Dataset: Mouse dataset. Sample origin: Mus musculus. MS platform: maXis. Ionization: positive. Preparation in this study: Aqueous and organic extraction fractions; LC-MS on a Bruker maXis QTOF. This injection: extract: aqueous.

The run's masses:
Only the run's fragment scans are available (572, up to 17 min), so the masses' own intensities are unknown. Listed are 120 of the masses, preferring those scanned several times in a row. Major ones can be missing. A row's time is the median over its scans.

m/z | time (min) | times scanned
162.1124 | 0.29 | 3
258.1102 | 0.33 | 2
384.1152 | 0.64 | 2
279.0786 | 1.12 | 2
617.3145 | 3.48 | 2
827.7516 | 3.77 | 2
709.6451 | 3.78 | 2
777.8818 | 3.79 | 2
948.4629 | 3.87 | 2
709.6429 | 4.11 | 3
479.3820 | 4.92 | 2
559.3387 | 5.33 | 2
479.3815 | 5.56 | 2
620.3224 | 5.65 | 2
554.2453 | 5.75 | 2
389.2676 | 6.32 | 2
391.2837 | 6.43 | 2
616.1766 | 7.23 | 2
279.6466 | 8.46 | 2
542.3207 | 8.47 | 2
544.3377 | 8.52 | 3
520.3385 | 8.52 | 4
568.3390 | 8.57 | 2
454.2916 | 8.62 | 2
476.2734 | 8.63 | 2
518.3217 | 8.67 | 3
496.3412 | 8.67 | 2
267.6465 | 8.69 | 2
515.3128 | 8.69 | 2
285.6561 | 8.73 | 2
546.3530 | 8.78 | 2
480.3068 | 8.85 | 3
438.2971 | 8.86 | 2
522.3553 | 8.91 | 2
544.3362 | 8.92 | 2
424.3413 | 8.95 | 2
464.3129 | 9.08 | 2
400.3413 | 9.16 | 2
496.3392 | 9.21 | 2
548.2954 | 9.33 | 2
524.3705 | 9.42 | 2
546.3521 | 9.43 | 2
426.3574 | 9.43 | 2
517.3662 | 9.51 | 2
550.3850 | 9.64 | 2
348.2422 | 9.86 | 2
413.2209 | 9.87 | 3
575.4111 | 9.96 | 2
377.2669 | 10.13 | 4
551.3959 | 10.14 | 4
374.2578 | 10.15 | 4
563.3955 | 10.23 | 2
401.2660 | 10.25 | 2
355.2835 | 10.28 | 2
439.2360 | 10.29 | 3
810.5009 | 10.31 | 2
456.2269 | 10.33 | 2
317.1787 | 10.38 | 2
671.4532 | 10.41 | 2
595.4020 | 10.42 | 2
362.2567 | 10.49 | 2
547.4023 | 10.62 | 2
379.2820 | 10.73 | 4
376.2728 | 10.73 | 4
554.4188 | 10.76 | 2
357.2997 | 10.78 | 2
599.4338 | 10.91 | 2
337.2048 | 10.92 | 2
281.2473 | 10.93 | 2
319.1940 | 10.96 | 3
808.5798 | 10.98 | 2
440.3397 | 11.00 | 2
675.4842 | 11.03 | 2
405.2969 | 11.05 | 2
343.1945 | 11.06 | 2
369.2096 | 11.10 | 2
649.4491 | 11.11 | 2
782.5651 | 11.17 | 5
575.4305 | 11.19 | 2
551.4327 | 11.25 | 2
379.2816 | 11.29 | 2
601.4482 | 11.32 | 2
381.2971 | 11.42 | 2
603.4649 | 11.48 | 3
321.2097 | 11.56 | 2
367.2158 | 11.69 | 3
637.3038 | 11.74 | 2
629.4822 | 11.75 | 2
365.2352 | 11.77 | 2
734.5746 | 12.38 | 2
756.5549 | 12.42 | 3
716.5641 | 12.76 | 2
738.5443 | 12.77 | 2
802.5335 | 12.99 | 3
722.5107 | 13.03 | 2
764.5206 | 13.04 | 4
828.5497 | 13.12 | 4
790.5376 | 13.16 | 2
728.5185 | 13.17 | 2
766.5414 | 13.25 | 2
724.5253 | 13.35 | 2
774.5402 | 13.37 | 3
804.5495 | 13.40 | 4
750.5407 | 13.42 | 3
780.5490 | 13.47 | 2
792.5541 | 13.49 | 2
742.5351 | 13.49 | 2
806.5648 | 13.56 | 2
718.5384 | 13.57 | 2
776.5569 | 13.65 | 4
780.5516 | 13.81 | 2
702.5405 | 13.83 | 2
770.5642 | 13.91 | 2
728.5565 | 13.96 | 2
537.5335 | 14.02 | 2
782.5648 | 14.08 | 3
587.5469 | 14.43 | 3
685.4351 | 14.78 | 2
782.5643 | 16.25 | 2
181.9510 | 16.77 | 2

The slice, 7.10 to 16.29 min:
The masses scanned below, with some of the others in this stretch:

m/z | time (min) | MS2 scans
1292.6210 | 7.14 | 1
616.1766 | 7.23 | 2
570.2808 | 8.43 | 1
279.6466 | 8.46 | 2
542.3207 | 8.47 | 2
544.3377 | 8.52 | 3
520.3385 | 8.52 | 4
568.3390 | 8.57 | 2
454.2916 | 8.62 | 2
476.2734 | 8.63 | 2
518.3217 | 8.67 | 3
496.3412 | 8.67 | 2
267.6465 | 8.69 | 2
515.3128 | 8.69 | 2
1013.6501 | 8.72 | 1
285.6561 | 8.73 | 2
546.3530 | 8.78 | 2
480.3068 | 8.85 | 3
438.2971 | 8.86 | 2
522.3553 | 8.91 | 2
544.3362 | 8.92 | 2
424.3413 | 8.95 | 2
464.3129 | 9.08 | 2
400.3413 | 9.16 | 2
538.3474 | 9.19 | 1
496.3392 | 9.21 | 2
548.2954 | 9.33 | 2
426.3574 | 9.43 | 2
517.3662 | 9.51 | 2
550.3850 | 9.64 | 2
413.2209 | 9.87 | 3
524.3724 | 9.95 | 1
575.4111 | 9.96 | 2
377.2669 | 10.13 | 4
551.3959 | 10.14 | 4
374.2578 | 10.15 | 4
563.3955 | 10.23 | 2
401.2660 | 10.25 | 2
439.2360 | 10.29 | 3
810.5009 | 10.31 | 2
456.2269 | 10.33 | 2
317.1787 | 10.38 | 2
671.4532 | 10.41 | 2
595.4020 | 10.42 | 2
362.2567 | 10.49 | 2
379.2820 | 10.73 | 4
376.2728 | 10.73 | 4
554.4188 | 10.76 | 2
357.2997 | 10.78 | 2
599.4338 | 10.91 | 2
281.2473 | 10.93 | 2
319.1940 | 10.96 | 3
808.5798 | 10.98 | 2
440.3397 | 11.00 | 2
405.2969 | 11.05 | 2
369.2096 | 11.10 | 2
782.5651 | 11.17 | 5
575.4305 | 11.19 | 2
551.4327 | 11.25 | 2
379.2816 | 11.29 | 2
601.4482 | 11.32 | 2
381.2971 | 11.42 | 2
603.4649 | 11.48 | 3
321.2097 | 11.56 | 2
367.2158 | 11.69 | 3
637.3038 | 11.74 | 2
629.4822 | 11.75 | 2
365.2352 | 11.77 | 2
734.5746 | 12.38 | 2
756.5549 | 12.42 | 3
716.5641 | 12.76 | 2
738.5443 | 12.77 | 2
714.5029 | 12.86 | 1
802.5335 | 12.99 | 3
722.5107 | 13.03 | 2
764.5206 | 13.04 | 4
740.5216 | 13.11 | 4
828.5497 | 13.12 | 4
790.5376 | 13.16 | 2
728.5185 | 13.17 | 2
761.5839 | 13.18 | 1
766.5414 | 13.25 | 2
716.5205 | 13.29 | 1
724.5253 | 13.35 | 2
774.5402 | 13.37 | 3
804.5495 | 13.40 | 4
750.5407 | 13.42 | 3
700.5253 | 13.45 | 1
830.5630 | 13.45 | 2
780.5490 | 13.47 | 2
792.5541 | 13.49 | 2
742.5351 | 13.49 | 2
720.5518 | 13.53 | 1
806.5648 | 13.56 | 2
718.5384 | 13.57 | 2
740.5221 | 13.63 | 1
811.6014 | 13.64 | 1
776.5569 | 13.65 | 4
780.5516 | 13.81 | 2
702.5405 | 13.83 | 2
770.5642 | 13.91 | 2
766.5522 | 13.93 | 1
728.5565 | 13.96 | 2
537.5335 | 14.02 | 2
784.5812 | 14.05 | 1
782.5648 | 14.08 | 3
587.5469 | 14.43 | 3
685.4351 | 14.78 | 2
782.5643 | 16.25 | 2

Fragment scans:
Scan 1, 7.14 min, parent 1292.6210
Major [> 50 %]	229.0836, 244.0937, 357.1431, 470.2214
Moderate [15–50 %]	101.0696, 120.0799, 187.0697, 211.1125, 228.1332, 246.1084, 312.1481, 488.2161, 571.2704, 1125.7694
By mass alone: 120.0799 C8H10N+, 101.0696 C4H9N2O+. No formula scored well. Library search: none.

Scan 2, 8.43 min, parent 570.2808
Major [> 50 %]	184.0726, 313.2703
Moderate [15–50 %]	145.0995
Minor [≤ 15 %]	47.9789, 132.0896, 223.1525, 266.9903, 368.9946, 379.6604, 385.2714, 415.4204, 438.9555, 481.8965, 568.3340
Candidate ion formulas, none certain: C28H45NO9P+, score 0.16. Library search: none.

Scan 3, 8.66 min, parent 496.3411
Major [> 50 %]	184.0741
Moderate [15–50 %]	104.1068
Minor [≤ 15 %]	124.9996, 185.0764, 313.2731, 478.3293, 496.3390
Fragments: 313.2731 C19H37O3+, 124.9996 C2H6O4P+, 104.1068 C5H14NO+. lysophosphatidylcholine; LPC 16:0; C24H50NO7P; [M+H]+. The spectrum gives chain length, not branching or attachment site.

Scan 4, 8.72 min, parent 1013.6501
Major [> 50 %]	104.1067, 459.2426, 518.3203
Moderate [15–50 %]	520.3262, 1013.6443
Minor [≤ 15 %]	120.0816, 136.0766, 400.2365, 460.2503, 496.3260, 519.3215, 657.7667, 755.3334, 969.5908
Elutes with scan 3, and together they fit one molecule, C24H50NO7P, as [M+H]+ there and [2M+Na]+ here. The ion is then C48H100N2NaO14P2+.

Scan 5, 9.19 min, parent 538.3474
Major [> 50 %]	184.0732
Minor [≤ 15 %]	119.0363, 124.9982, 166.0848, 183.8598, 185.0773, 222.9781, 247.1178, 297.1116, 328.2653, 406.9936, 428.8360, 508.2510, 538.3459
Likely formula C26H52NO8P ([M+H]+, ion C26H53NO8P+). (p = 0.79)

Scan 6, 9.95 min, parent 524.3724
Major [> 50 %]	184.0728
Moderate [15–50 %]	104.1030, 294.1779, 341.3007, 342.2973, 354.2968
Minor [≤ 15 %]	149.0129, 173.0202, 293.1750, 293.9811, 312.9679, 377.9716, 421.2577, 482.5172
Best ion formula, uncertain: C26H55NO7P+. Much of the strong signal is not assigned to this ion.

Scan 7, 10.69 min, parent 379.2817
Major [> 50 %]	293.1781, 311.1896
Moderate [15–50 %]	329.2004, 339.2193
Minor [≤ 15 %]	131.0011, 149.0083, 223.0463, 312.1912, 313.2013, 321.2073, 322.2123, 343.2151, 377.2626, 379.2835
Ion formula C21H40NaO4+; adduct and structure open. This ion alone may not settle the call. Much of the strong signal is not assigned to this ion.

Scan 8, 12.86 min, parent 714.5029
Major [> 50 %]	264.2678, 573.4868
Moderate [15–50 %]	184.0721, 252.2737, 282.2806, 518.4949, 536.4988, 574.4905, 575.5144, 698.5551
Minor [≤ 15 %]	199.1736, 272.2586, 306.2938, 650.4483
Neutral losses: C2H8NO4P to 573.4868. Assigned ions: 573.4868 C37H65O4+, 264.2678 C18H34N+. Best ion formula, uncertain: C39H73NO8P+. (p = 0.76)

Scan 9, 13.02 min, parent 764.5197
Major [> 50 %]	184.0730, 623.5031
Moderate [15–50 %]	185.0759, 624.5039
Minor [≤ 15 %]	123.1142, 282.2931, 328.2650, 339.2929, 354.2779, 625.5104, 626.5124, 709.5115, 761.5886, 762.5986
Ion formula C43H75NO8P+; adduct and structure open. (p = 0.99)

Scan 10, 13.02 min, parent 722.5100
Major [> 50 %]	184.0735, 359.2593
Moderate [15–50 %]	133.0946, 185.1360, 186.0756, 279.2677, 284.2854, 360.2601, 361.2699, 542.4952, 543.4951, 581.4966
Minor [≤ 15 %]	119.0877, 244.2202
Ion formula C41H73NO7P+; adduct and structure open. (p = 0.95)

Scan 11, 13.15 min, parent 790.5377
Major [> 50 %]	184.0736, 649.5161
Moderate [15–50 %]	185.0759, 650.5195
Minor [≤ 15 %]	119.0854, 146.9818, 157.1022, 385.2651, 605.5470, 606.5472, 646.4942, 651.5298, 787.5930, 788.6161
Assigned product ions: 651.5298 C43H71O4+, 646.4942 C39H69NO4P+, 605.5470 C39H73O4+, 119.0854 C9H11+. Ion formula C45H77NO8P+; adduct and structure open. (p = 1.00) Likely class: Glycerophospholipids.

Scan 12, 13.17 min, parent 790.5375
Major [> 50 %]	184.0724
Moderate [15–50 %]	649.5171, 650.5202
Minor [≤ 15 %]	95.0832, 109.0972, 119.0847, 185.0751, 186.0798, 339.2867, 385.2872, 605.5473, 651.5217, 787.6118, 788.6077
Ion formula C45H77NO8P+; adduct and structure open. (p = 1.00)

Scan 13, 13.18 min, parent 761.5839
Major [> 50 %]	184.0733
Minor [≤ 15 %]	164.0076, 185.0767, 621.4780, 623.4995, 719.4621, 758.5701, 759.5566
Likely formula C41H78NO8P ([M+NH4]+, ion C41H82N2O8P+). (p = 0.76)

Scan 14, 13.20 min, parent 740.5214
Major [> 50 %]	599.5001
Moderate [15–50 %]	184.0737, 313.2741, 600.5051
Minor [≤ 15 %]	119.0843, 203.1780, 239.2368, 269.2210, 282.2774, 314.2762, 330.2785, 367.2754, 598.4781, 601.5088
Ion formula C41H75NO8P+; adduct and structure open. (p = 1.00) Likely class: Glycerophospholipids.

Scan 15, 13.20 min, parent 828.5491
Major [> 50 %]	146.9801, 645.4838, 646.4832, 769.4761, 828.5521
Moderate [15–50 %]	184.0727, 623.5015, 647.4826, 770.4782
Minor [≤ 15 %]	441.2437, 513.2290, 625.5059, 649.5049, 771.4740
Assigned product ions: 769.4761 C43H71NaO8P+, 146.9801 C2H5NaO4P+. Ion formula C46H80NNaO8P+; adduct and structure open. (p = 0.98)

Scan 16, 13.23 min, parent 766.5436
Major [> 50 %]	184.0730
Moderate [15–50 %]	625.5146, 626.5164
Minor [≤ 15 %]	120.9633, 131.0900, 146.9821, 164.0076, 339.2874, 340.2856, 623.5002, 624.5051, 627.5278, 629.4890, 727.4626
Elutes with scan 13, and the two masses fit one molecule, C41H78NO8P, as [M+NH4]+ there and [M+Na]+ here. Going by this scan only: Likely formula C43H76NO8P ([M+H]+, ion C43H77NO8P+). (p = 0.93)

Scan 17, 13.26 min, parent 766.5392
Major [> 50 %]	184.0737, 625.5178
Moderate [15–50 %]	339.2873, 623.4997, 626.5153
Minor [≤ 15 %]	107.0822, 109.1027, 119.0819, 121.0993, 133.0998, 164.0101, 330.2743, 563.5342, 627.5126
Elutes with scan 13, and the two masses fit one molecule, C41H78NO8P, as [M+NH4]+ there and [M+Na]+ here. From this scan alone: Peaks explained: 563.5342 C37H71O3+, 339.2873 C21H39O3+, 164.0101 C4H7NO4P+, 133.0998 C10H13+. Ion formula C43H77NO8P+; adduct and structure open. (p = 0.98)

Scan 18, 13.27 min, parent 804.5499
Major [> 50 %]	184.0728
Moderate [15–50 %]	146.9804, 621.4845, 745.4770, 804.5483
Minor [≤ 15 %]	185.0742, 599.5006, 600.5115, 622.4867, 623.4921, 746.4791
[M+H]+ of PC 38:7, C46H78NO8P. (p = 0.93)

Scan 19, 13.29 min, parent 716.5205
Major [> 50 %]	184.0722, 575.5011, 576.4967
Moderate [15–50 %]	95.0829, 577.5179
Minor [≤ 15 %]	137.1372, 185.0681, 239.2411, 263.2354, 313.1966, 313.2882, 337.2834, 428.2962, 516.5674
Peaks explained: 577.5179 C37H69O4+, 576.4967 C36H66NO4+, 575.5011 C37H67O4+, 337.2834 C18H42O3P+, 313.2882 C23H37+, 263.2354 C18H31O+. Ion formula C39H75NO8P+; adduct and structure open. (p = 0.99)

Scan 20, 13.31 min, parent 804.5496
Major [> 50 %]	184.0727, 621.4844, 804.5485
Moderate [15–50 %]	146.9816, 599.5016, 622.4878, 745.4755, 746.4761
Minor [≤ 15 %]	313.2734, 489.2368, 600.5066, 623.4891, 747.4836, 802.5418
Assigned ions: 745.4755 C41H71NaO8P+, 489.2368 C25H39NaO6P+, 146.9816 C2H5NaO4P+. Ion formula C44H80NNaO8P+; adduct and structure open. (p = 0.98)

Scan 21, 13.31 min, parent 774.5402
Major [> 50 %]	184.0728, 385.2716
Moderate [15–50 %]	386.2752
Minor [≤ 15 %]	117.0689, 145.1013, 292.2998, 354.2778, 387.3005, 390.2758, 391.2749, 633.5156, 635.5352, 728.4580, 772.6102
Ion formula C45H77NO7P+; adduct and structure open. (p = 1.00)

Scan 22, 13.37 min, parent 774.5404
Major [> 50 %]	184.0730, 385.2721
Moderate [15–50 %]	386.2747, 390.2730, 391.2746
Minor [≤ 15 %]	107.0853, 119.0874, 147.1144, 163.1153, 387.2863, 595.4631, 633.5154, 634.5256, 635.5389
Fragments: 635.5389 C43H71O3+, 390.2730 C20H41NO4P+, 387.2863 C25H39O3+, 107.0853 C8H11+. Ion formula C45H77NO7P+; adduct and structure open. (p = 1.00) Likely class: Glycerophospholipids.

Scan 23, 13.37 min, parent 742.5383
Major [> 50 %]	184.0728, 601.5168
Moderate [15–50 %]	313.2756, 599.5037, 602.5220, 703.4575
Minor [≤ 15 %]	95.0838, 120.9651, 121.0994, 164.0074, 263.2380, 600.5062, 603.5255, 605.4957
Ion formula C41H77NO8P+; adduct and structure open. (p = 0.99)

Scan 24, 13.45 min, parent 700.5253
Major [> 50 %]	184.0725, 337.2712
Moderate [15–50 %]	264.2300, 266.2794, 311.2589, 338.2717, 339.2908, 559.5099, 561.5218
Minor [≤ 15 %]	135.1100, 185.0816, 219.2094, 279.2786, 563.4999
Fragments: 561.5218 C37H69O3+, 337.2712 C21H37O3+. Ion formula C39H75NO7P+; adduct and structure open. (p = 0.96)

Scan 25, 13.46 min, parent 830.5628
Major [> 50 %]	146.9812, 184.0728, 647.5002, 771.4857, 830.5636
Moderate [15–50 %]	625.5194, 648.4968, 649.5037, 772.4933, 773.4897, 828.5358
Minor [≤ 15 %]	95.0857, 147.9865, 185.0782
Ion formula C46H82NNaO8P+; adduct and structure open. (p = 0.94)

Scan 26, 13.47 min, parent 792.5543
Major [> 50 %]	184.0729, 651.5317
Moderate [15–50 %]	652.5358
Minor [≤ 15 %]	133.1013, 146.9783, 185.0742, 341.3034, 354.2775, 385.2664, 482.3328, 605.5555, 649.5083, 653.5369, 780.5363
Ion formula C45H79NO8P+; adduct and structure open. (p = 0.97)

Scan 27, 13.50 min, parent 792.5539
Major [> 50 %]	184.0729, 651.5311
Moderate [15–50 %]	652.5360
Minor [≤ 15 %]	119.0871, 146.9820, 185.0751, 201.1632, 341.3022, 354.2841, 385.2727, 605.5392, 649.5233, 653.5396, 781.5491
Ion formula C45H79NO8P+; adduct and structure open. (p = 1.00) Likely class: Glycerophospholipids.

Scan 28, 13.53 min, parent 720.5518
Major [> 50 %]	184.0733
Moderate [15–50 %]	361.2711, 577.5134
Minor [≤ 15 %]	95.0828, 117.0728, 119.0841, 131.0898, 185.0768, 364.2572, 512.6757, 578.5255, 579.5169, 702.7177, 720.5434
phosphatidylcholine; PC 31:0; C39H78NO8P; [M+H]+.

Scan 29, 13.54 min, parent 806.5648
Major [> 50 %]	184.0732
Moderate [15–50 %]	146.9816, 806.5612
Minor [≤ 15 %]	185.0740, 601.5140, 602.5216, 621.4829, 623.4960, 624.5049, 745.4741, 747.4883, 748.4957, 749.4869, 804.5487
Likely formula C46H80NO8P ([M+H]+, ion C46H81NO8P+). (p = 0.92)

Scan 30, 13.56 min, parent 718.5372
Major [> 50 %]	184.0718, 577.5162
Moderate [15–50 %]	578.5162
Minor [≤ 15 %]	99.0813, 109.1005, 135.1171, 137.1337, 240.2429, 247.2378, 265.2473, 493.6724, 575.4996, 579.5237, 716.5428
Ion formula C39H77NO8P+; adduct and structure open. (p = 0.99) Likely class: Glycerophospholipids.

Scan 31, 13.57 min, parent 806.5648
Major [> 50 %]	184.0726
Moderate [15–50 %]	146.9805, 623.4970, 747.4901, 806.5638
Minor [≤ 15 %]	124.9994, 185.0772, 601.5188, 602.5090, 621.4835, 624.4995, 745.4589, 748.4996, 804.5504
Assigned ions: 747.4901 C43H72O8P+, 602.5090 C38H68NO4+. Likely formula C46H80NO8P ([M+H]+, ion C46H81NO8P+). (p = 0.92)

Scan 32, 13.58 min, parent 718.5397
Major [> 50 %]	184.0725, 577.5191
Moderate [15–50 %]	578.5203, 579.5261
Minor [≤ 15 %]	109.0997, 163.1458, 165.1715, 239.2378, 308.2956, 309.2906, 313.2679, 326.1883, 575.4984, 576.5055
Ion formula C39H77NO8P+; adduct and structure open. (p = 1.00)

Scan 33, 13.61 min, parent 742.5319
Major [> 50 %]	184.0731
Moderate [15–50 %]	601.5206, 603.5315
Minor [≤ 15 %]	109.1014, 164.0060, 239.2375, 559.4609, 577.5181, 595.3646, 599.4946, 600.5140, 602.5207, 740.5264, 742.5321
Comes out with scan 28, and the two masses fit one molecule, C39H78NO8P, as [M+H]+ there and [M+Na]+ here. That would make the ion C39H78NNaO8P+.

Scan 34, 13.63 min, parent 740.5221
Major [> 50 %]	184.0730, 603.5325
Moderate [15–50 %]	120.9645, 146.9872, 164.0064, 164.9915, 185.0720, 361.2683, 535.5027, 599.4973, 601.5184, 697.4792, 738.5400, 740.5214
Best ion formula, uncertain: C39H76NNaO8P+. This ion alone may not settle the call. (p = 0.65)

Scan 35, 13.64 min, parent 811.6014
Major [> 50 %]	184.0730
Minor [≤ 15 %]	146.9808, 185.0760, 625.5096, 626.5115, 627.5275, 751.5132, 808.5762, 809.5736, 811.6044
A weak lead: PC 38:4, C46H84NO8P, [M+H]+. The selected precursor is its M+1 isotope peak. (p = 0.68)

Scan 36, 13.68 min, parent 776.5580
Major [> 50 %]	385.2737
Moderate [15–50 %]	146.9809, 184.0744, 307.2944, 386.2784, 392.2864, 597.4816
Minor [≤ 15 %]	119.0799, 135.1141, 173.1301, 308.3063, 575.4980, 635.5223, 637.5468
Ion formula C45H79NO7P+; adduct and structure open. (p = 0.99) Likely class: Glycerophospholipids.

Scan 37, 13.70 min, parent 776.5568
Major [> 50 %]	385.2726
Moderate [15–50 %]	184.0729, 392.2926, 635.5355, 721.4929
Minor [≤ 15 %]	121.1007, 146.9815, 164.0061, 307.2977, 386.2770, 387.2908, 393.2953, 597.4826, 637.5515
Ion formula C45H79NO7P+; adduct and structure open. (p = 0.99)

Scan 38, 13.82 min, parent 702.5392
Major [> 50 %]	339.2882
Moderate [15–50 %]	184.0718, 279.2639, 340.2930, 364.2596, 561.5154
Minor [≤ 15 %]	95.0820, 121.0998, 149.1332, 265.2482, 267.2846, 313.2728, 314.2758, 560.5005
Peaks explained: 560.5005 C36H66NO3+, 339.2882 C21H39O3+, 313.2728 C19H37O3+, 121.0998 C9H13+. Ion formula C39H77NO7P+; adduct and structure open. (p = 1.00) Likely class: Glycerophospholipids.

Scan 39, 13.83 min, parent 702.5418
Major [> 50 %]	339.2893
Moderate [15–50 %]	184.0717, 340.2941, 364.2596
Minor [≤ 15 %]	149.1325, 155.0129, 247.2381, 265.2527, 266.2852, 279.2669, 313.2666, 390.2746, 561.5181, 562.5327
Assigned product ions: 562.5327 C33H73NO3P+, 561.5181 C37H69O3+, 339.2893 C21H39O3+, 279.2669 C19H35O+. Ion formula C39H77NO7P+; adduct and structure open. (p = 0.96) Likely class: Glycerophospholipids.

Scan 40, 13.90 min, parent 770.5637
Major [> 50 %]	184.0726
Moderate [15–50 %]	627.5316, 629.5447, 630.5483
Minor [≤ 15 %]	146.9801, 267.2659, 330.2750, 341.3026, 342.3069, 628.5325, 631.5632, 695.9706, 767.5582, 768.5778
Neutral losses: C2H8NO4P to 629.5447. Best ion formula, uncertain: C43H81NO8P+. A better scan would help confirm this. (p = 0.87)

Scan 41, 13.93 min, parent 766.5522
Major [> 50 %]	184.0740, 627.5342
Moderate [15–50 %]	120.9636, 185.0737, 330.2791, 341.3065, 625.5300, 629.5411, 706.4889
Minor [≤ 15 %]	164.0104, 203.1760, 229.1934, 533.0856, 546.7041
Neutral losses: C2H8NO4P to 625.5300. No formula scored well. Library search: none.

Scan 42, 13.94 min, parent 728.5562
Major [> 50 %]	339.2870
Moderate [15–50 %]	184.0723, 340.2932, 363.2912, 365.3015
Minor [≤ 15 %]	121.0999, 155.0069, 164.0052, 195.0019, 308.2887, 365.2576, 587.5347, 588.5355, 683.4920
Ion formula C41H79NO7P+; adduct and structure open. (p = 0.98)

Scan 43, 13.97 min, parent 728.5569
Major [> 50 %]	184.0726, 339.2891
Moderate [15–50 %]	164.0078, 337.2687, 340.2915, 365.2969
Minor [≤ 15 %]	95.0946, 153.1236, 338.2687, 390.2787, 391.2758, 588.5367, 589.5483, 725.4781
Ion formula C41H79NO7P+; adduct and structure open. (p = 0.92) Likely class: Glycerophospholipids.

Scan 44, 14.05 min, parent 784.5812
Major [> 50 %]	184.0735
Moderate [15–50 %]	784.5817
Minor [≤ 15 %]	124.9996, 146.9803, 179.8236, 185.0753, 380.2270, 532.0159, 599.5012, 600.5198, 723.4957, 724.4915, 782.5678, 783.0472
Likely formula C44H82NO8P ([M+H]+, ion C44H83NO8P+). (p = 0.91)

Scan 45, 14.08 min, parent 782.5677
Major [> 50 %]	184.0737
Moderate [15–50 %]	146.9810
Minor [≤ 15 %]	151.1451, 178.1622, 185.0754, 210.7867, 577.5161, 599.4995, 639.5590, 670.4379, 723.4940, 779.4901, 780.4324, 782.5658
Ion formula C42H82NNaO8P+; adduct and structure open. (p = 0.97) Likely class: Glycerophospholipids.

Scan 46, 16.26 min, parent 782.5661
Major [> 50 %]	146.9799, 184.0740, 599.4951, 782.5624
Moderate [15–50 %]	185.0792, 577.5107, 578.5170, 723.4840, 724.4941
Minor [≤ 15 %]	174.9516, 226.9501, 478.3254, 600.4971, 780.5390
Ion formula C42H82NNaO8P+; adduct and structure open. (p = 1.00) Likely class: Glycerophospholipids.

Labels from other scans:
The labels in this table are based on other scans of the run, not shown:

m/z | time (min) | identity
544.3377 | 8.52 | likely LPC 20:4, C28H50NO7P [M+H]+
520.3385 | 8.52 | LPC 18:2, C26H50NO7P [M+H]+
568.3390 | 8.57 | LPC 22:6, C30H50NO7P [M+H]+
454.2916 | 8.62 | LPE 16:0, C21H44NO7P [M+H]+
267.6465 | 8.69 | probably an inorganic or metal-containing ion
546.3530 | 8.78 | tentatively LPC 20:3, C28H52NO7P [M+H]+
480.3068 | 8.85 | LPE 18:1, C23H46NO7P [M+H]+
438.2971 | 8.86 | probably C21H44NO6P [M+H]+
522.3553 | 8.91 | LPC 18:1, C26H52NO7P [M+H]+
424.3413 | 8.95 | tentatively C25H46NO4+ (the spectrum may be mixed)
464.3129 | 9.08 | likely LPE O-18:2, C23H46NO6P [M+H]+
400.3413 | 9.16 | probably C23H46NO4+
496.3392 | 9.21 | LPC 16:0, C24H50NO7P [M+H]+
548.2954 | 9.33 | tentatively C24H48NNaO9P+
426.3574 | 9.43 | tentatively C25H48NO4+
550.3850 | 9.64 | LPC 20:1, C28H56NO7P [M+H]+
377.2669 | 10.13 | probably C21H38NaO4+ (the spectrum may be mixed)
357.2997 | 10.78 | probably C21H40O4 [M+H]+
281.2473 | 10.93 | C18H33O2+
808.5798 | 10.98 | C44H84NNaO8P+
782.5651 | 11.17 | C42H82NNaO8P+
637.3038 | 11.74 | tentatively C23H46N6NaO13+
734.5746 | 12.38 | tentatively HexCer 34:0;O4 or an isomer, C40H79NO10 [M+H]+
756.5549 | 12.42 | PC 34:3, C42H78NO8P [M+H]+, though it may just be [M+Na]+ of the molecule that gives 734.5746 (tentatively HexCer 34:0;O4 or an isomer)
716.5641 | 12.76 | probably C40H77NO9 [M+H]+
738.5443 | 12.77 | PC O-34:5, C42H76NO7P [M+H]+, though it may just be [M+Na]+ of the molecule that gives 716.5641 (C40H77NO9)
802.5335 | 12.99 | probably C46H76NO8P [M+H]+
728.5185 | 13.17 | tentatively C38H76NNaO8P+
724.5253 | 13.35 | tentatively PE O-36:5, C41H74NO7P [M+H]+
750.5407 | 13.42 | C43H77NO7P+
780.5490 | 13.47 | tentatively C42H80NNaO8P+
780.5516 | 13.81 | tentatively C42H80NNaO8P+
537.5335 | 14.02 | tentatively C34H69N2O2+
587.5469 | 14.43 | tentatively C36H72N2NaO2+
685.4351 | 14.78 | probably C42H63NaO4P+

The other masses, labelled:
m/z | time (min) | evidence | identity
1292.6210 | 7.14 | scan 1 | unknown
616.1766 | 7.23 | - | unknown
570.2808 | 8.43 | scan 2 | unknown
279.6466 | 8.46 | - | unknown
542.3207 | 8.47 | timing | probably [M+Na]+ of the molecule that gives 520.3385 (LPC 18:2)
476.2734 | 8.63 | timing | probably [M+Na]+ of the molecule that gives 454.2916 (LPE 16:0)
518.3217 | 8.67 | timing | probably [M+Na]+ of the molecule that gives 496.3412 (LPC 16:0)
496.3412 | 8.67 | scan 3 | LPC 16:0, C24H50NO7P [M+H]+
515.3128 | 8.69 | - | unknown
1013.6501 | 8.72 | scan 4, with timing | probably [2M+Na]+ of the molecule that gives 496.3412 (LPC 16:0)
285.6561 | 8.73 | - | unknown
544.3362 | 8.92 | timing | probably [M+Na]+ of the molecule that gives 522.3553 (LPC 18:1)
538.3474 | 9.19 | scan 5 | probably C26H52NO8P [M+H]+
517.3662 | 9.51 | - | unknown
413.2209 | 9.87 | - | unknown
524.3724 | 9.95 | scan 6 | tentatively C26H55NO7P+ (the spectrum may be mixed)
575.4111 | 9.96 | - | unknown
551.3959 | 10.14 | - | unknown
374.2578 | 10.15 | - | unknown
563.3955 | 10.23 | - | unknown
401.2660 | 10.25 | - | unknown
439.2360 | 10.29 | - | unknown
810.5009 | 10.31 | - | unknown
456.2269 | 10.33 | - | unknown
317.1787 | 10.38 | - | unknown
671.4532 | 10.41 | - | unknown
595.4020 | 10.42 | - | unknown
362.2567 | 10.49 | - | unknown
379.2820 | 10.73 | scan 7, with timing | probably [M+Na]+ of the molecule that gives 357.2997 (C21H40O4)
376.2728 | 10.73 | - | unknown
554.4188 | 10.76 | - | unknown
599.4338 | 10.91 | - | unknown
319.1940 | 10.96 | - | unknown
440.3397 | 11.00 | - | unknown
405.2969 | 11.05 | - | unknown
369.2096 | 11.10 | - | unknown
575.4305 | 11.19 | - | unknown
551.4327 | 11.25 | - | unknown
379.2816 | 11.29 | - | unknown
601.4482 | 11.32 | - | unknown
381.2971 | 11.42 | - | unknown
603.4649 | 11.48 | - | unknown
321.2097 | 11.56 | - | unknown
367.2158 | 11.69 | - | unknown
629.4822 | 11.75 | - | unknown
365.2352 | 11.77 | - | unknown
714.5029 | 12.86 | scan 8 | tentatively C39H73NO8P+
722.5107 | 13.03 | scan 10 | C41H73NO7P+
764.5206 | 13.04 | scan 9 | C43H75NO8P+
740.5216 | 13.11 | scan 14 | C41H75NO8P+
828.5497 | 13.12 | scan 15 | C46H80NNaO8P+
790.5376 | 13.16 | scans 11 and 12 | C45H77NO8P+
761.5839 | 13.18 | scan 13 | probably C41H78NO8P [M+NH4]+
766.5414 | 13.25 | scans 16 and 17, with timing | probably C43H76NO8P [M+H]+, though it may just be [M+Na]+ of the molecule that gives 761.5839 (C41H78NO8P)
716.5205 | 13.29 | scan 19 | C39H75NO8P+
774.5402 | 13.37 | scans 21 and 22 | C45H77NO7P+
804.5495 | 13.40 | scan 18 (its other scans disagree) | PC 38:7, C46H78NO8P [M+H]+
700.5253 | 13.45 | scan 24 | C39H75NO7P+
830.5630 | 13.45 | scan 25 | C46H82NNaO8P+
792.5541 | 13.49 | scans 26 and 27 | C45H79NO8P+
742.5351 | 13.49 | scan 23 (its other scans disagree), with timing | C41H77NO8P+, though it may just be [M+Na]+ of the molecule that gives 720.5518 (PC 31:0)
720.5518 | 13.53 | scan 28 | PC 31:0, C39H78NO8P [M+H]+
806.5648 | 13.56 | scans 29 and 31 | probably C46H80NO8P [M+H]+
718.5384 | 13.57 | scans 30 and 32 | C39H77NO8P+
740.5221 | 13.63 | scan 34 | tentatively C39H76NNaO8P+
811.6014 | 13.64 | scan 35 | perhaps an isotope peak of C46H85NO8P+
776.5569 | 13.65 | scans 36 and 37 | C45H79NO7P+
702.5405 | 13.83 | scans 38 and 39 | C39H77NO7P+
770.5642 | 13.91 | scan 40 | tentatively C43H81NO8P+
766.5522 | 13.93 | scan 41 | unknown
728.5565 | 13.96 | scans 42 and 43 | C41H79NO7P+
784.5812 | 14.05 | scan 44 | probably C44H82NO8P [M+H]+
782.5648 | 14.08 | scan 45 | C42H82NNaO8P+
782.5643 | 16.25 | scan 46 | C42H82NNaO8P+

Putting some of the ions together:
- At 8.52 min, 2 masses probably come from one molecule, LPC 18:2 (C26H50NO7P): 520.3385 [M+H]+ and 542.3207 [M+Na]+.
- At 8.62 min, 2 masses probably come from one molecule, LPE 16:0 (C21H44NO7P): 454.2916 [M+H]+ and 476.2734 [M+Na]+.
- At 8.67 min, 3 masses probably come from one molecule, LPC 16:0 (C24H50NO7P): 496.3412 [M+H]+, 518.3217 [M+Na]+ and 1013.6501 [2M+Na]+.
- At 8.91 min, 2 masses probably come from one molecule, LPC 18:1 (C26H52NO7P): 522.3553 [M+H]+ and 544.3362 [M+Na]+.
- At 10.78 min, 2 masses probably come from one molecule, C21H40O4: 357.2997 [M+H]+ and 379.2820 [M+Na]+.